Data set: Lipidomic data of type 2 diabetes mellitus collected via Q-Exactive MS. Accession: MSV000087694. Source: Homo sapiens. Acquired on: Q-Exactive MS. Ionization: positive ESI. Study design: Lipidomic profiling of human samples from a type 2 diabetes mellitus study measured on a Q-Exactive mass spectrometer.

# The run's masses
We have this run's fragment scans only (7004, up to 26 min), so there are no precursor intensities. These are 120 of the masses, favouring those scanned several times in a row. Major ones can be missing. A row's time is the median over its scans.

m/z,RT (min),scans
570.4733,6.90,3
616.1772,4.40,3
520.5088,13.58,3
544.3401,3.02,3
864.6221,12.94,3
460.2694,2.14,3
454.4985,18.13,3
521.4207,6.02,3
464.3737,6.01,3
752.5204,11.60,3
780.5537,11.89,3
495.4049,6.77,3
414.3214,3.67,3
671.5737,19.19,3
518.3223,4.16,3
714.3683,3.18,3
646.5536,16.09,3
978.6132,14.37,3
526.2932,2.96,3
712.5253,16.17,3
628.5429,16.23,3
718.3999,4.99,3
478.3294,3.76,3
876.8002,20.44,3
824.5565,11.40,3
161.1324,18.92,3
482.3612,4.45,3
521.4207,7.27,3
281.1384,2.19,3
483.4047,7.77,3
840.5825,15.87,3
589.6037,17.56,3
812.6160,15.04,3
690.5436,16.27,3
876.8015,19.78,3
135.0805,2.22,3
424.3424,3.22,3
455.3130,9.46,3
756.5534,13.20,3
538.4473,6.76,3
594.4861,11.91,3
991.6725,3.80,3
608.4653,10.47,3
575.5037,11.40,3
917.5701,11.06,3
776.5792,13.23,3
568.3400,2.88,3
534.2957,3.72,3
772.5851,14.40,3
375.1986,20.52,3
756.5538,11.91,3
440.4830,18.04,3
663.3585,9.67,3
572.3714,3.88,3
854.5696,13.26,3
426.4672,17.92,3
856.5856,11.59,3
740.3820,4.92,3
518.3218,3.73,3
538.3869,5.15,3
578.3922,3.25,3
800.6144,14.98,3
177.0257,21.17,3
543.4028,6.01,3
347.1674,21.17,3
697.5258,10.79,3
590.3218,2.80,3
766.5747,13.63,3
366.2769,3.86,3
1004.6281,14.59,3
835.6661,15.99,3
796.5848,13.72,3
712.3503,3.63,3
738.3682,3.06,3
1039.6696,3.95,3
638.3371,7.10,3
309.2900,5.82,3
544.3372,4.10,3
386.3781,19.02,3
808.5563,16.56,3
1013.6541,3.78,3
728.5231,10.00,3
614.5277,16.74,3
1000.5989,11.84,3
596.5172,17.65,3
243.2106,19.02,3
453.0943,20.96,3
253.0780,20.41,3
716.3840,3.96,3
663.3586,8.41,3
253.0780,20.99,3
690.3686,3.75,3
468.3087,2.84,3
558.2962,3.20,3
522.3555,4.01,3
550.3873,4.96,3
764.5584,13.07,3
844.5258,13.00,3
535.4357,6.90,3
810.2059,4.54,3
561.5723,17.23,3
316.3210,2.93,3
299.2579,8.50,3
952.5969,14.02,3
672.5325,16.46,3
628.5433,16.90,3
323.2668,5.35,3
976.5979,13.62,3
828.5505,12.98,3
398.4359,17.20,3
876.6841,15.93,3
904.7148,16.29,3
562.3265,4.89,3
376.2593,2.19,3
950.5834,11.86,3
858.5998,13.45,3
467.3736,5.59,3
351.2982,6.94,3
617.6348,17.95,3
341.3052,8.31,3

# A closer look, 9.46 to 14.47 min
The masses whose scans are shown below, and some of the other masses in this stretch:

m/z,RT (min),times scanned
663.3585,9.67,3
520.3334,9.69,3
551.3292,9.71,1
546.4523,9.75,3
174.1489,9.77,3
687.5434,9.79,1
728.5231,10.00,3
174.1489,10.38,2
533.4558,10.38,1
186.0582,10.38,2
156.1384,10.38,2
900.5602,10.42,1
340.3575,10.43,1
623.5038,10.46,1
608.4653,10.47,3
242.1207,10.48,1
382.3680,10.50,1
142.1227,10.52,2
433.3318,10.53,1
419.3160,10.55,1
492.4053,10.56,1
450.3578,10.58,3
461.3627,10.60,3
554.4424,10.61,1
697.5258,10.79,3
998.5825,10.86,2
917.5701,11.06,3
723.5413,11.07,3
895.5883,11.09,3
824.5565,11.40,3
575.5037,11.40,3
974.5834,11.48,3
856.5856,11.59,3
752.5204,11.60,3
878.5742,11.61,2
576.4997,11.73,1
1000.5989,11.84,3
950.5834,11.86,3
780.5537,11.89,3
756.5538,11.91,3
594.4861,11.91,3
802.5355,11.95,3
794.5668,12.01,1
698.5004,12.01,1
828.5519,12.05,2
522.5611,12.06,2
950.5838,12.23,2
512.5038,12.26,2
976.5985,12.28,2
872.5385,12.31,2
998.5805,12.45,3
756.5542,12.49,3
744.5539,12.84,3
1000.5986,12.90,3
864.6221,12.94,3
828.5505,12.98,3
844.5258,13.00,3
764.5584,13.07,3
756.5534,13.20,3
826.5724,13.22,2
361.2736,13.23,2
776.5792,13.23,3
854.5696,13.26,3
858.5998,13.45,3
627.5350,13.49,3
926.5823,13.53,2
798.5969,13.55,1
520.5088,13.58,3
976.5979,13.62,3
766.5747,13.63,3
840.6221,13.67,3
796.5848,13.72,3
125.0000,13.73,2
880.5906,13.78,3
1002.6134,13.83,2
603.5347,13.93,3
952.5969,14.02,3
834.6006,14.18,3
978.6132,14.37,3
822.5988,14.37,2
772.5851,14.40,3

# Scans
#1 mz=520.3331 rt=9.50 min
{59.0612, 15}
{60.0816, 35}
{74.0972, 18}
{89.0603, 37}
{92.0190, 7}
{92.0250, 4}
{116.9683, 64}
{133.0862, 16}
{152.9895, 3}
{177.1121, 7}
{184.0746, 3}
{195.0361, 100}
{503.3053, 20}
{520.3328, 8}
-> Assigned product ions: 177.1121 C8H17O4+, 133.0862 C6H13O3+, 89.0603 C4H9O2+. Ion formula C22H50NO12+; adduct and structure open.

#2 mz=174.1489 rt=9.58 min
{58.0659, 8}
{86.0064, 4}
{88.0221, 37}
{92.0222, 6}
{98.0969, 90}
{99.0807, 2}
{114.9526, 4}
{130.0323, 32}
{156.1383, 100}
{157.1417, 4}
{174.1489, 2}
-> Neutral losses: H2O to 156.1383. Ion formula C9H20NO2+; adduct and structure open.

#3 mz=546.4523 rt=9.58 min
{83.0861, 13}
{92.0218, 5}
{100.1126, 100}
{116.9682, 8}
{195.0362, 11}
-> Candidate ion formulas, none certain: C34H60NO4+, score 0.68. Under C34H60NO4+: peaks explained: 100.1126 C6H14N+, 83.0861 C6H11+. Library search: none.

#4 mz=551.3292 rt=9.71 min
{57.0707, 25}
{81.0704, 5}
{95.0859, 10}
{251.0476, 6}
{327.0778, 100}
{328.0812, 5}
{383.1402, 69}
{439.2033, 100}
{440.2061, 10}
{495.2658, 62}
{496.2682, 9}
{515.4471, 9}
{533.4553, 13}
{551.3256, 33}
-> Ion formula C34H48O4P+; adduct and structure open.

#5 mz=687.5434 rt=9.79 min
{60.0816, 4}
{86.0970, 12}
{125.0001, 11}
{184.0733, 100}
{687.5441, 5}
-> Assigned ions: 184.0733 C5H15NO4P+, 86.0970 C5H12N+. Lipid: SM 33:2;O2 (C38H75N2O6P, [M+H]+).

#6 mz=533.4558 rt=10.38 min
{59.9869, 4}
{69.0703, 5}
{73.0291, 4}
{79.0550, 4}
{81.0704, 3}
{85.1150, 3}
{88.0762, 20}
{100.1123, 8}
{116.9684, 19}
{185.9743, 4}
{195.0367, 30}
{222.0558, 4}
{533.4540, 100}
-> Tentative composition C32H62NaO4+. This ion alone may not settle the call.

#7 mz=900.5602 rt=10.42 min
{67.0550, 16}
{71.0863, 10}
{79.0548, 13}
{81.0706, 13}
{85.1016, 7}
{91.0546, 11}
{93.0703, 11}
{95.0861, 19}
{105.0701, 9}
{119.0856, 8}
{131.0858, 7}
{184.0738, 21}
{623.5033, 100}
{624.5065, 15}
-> Tentative composition C47H83NO13P+. Likely class: Glycerophospholipids.

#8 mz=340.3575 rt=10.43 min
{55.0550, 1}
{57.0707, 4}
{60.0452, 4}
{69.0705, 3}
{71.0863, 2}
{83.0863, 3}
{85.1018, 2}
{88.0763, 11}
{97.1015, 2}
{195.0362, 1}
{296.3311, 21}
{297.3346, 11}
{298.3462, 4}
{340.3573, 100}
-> Ion formula C22H46NO+; adduct and structure open.

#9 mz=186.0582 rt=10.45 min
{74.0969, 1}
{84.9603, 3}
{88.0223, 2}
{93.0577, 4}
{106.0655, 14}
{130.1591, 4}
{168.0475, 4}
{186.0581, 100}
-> Neutral losses: H2O to 168.0475. Tentative composition C8H12NO2S+.

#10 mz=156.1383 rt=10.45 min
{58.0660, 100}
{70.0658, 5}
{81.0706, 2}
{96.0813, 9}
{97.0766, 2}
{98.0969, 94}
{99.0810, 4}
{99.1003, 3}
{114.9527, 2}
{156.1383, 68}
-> Fragments: 98.0969 C6H12N+, 96.0813 C6H10N+, 70.0658 C4H8N+, 58.0660 C3H8N+. [M+H]+ of C9H17NO; best candidate, uncertain: Triacetonamine, CC1(C)CC(=O)CC(C)(C)N1.
Structure candidates for C9H17NO [M+H]+, most likely first:
  Triacetonamine, CC1(C)CC(=O)CC(C)(C)N1, p=66%
  something else, p=34%

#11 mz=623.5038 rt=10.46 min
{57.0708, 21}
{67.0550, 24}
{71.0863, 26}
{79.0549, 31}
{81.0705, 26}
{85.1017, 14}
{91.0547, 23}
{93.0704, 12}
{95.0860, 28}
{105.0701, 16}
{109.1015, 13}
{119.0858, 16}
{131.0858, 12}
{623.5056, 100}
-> Tentative composition C41H67O4+.

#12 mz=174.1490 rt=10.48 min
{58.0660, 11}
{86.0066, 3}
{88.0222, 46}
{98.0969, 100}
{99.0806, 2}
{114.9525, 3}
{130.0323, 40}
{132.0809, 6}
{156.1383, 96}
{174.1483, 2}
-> Neutral losses: H2O to 156.1383. Assigned product ions: 156.1383 C9H18NO+, 98.0969 C6H12N+. Ion formula C9H20NO2+; adduct and structure open.

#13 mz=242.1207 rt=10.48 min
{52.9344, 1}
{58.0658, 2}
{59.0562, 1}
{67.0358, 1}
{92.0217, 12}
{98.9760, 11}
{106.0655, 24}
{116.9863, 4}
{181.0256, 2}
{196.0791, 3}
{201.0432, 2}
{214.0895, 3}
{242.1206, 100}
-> Neutral losses: C2H4 to 214.0895, C2H6O to 196.0791. By mass alone: 106.0655 C7H8N+, 58.0658 C3H8N+. No formula scored well. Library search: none.

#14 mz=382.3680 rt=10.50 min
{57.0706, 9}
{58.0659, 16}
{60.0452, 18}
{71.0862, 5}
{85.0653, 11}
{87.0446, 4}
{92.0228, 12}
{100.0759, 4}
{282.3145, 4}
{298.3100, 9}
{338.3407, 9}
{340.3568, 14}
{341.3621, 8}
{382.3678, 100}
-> By mass alone: 100.0759 C5H10NO+, 87.0446 C4H7O2+, 85.0653 C5H9O+, 71.0862 C5H11+. No formula scored well. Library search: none.

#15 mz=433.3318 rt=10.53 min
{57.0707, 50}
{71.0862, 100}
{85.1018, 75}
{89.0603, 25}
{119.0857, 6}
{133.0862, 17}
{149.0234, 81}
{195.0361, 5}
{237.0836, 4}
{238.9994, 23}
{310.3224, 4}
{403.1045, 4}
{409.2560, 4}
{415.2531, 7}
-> Fragment formulas: 149.0234 C8H5O3+, 71.0862 C5H11+. Ion C27H45O4+, likely [M+H]+ of C27H44O4; structure open. Likely class: Benzene and substituted derivatives.
Structure candidates for C27H44O4 [M+H]+, most likely first:
  CC(C)CCCCCCCOC(=O)c1ccccc1C(=O)OCCCCCCC(C)C, p=14%
  2-O-decyl 1-O-nonyl benzene-1,2-dicarboxylate, CCCCCCCCCCOC(=O)c1ccccc1C(=O)OCCCCCCCCC, p=9%
  something else, p=77%

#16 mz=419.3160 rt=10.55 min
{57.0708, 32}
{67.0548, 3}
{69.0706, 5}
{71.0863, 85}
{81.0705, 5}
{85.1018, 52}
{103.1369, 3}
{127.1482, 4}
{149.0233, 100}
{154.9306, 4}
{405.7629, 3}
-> Peaks explained: 149.0233 C8H5O3+, 85.1018 C6H13+, 71.0863 C5H11+, 57.0708 C4H9+. Ion C26H43O4+, likely [M+H]+ of C26H42O4; structure open. Likely class: Benzene and substituted derivatives.

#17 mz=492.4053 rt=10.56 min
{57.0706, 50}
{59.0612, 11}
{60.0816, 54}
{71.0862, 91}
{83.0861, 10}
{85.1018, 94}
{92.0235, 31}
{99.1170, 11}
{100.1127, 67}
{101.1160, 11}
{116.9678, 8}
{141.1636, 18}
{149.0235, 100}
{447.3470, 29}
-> Fragment formulas: 149.0235 C8H5O3+, 85.1018 C6H13+, 71.0862 C5H11+, 57.0706 C4H9+. Tentative composition C30H54NO4+. Likely class: Benzene and substituted derivatives.

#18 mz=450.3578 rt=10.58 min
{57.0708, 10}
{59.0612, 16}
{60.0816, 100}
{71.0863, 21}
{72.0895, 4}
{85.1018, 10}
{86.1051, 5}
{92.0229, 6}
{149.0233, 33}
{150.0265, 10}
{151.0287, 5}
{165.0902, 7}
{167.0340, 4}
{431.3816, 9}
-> Tentative composition C27H48NO4+. This ion alone may not settle the call.

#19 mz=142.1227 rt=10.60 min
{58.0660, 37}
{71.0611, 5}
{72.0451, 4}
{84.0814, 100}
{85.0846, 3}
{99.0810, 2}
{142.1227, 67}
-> Assigned ions: 84.0814 C5H10N+, 72.0451 C3H6NO+, 58.0660 C3H8N+. Ion C8H16NO+, likely [M+H]+ of C8H15NO; structure open.

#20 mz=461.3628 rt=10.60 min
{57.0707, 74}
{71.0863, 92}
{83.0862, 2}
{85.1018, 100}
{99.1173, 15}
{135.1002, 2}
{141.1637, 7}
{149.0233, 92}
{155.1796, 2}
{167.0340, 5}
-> Assigned product ions: 149.0233 C8H5O3+, 141.1637 C10H21+, 99.1173 C7H15+, 85.1018 C6H13+, 71.0863 C5H11+, 57.0707 C4H9+. [M+H]+ of C29H48O4; a weak lead is CC(C)CCCCCCCCOC(=O)c1ccccc1C(=O)OCCCCCCCC(C)C or something close to it. Likely class: Benzene and substituted derivatives.
Structure candidates for C29H48O4 [M+H]+, most likely first:
  CC(C)CCCCCCCCOC(=O)c1ccccc1C(=O)OCCCCCCCC(C)C, p=16%
  1-O-decyl 2-O-undecyl benzene-1,2-dicarboxylate, CCCCCCCCCCCOC(=O)c1ccccc1C(=O)OCCCCCCCCCC, p=8%
  CC(C)CCCCCCCCCCOC(=O)c1ccccc1C(=O)OCCCCCC(C)C, p=5%
  1-O-decyl 2-O-(9-methyldecyl) benzene-1,2-dicarboxylate, CCCCCCCCCCOC(=O)c1ccccc1C(=O)OCCCCCCCCC(C)C, p=4%
  2-O-(8-methylnonyl) 1-O-undecyl benzene-1,2-dicarboxylate, CCCCCCCCCCCOC(=O)c1ccccc1C(=O)OCCCCCCCC(C)C, p=3%
  something else, p=64%

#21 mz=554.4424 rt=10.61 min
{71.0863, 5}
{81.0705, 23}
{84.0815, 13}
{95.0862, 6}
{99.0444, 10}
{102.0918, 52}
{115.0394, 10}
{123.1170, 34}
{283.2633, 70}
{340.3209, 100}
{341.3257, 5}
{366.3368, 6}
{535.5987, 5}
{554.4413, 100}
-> Assigned product ions: 283.2633 C18H35O2+, 123.1170 C9H15+, 102.0918 C5H12NO+, 99.0444 C5H7O2+, 84.0815 C5H10N+, 81.0705 C6H9+. Ion formula C32H60NO6+; adduct and structure open. Likely class: Fatty Acyls.

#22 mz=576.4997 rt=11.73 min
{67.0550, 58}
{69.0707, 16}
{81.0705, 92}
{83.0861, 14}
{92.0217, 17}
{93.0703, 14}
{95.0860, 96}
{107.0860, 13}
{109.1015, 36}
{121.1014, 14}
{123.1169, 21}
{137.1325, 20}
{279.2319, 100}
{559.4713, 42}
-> Ion C36H66NO4+, likely [M+NH4]+ of C36H62O4; structure open.
Structure candidates for C36H62O4 [M+NH4]+, most likely first:
  CCCCCC=CCC=CCCCCCCCC(=O)OC(C=CC=CCCCCCCCC(=O)O)CCCCC, p=7%
  CCCCCC=CCC=CCCCCCCCC(=O)OC(CCCCCCC=CCC=CCCCCC)C(=O)O, p=6%
  something else, p=87%

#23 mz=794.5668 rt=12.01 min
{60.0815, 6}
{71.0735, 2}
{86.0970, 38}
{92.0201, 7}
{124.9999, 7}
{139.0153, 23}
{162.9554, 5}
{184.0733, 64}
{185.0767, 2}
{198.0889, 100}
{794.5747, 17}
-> Ion formula C45H81NO8P+; adduct and structure open. Likely class: Glycerophospholipids.

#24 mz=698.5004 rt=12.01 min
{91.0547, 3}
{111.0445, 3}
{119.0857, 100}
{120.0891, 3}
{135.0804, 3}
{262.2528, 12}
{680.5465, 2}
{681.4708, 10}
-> Ion C42H68NO7+, likely [M+NH4]+ of C42H64O7; structure open.
Structure candidates for C42H64O7 [M+NH4]+, most likely first:
  CCCCCCCCCCCCCCCCCC(=O)OCC(O)C1OC(c2ccc(C)c(C)c2)OC2COC(c3ccc(C)c(C)c3)OC21, p=21%
  something else, p=79%

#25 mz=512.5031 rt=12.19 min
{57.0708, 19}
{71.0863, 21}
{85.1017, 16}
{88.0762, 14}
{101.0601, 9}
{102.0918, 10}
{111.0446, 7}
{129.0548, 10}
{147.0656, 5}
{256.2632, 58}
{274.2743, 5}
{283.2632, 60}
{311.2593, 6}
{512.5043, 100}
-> Ion formula C32H66NO3+; adduct and structure open. Likely class: Fatty Acyls.

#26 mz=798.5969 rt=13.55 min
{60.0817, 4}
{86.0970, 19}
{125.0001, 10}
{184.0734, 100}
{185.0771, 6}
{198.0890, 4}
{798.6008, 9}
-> Tentative composition C45H85NO8P+.

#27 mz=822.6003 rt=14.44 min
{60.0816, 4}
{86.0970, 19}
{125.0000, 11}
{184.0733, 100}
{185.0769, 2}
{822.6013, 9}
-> Tentative composition C45H86NNaO8P+. This ion alone may not settle the call.

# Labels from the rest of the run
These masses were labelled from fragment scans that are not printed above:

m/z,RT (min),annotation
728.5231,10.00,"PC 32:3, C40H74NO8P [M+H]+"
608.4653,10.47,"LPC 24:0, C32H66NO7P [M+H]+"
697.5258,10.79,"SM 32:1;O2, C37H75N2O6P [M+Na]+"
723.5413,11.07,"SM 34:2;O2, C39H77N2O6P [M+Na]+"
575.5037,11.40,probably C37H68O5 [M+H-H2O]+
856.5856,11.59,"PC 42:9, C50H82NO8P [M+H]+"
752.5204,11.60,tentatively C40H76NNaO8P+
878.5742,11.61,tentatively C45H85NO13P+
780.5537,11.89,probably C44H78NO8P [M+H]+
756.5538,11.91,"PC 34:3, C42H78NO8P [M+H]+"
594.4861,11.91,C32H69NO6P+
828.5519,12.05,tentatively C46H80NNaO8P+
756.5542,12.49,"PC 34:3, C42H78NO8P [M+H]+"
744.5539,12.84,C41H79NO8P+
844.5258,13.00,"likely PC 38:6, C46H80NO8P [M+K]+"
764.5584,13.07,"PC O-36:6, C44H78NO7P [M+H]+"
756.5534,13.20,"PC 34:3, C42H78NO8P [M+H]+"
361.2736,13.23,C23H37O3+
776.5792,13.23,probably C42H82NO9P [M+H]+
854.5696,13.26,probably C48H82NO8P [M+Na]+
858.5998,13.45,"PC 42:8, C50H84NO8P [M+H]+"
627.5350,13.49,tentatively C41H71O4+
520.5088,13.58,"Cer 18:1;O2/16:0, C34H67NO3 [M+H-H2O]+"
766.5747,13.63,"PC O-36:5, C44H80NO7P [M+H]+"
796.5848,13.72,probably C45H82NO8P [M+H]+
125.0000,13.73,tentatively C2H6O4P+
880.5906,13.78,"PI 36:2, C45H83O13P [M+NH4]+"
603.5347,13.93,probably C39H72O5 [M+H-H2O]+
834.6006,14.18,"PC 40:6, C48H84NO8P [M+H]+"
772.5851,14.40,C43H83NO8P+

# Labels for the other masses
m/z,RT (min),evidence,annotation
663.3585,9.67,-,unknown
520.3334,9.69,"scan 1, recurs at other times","probably C22H50NO12+ (perhaps background, or a peak's tail)"
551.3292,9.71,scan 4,probably C34H48O4P+
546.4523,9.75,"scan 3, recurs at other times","unknown (perhaps background, or a peak's tail)"
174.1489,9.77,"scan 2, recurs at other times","C9H20NO2+ (perhaps background, or a peak's tail)"
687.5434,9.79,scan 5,"SM 33:2;O2, C38H75N2O6P [M+H]+"
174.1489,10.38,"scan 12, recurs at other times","C9H20NO2+ (perhaps background, or a peak's tail)"
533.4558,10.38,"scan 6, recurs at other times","tentatively C32H62NaO4+ (perhaps background, or a peak's tail)"
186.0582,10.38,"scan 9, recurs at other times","tentatively C8H12NO2S+ (perhaps background, or a peak's tail)"
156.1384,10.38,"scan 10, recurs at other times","tentatively Triacetonamine, C9H17NO [M+H]+, usually a lab contaminant (perhaps background, or a peak's tail)"
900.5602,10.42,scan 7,tentatively C47H83NO13P+
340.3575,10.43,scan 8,probably C22H46NO+
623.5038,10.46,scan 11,tentatively C41H67O4+
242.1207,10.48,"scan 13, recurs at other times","unknown (perhaps background, or a peak's tail)"
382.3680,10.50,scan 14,unknown
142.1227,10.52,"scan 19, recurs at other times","probably C8H15NO [M+H]+ (perhaps background, or a peak's tail)"
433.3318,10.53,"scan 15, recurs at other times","probably C27H44O4 [M+H]+ (perhaps background, or a peak's tail)"
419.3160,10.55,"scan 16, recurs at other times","probably C26H42O4 [M+H]+ (perhaps background, or a peak's tail)"
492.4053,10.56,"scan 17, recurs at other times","tentatively C30H54NO4+ (perhaps background, or a peak's tail)"
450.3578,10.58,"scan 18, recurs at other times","tentatively C27H48NO4+ (perhaps background, or a peak's tail)"
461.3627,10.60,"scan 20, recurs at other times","tentatively CC(C)CCCCCCCCOC(=O)c1ccccc1C(=O)OCCCCCCCC(C)C or an isomer, C29H48O4 [M+H]+, usually a lab contaminant (perhaps background, or a peak's tail)"
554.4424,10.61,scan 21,C32H60NO6+
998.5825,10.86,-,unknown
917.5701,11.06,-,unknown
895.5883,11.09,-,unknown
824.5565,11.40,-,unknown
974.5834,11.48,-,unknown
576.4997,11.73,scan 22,probably C36H62O4 [M+NH4]+
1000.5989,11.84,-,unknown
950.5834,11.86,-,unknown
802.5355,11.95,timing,probably [M+Na]+ of the molecule that gives 780.5537 (C44H78NO8P)
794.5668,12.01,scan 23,C45H81NO8P+
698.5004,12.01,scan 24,probably C42H64O7 [M+NH4]+
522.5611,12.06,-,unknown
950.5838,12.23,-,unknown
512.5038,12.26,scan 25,C32H66NO3+
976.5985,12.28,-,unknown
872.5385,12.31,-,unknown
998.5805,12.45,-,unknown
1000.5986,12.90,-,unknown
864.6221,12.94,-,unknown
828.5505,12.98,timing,probably [M+Na]+ of the molecule that gives 844.5258 (likely PC 38:6)
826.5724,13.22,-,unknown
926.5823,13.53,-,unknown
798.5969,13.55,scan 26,tentatively C45H85NO8P+
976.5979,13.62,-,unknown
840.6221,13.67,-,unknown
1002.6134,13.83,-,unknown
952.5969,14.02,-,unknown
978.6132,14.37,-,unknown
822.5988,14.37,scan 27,tentatively C45H86NNaO8P+

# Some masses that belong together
- At 11.89 min, 2 masses probably come from one molecule, C44H78NO8P: 780.5537 [M+H]+ and 802.5355 [M+Na]+.
- At 13.00 min, 2 masses probably come from one molecule, likely PC 38:6 (C46H80NO8P): 844.5258 [M+K]+ and 828.5505 [M+Na]+.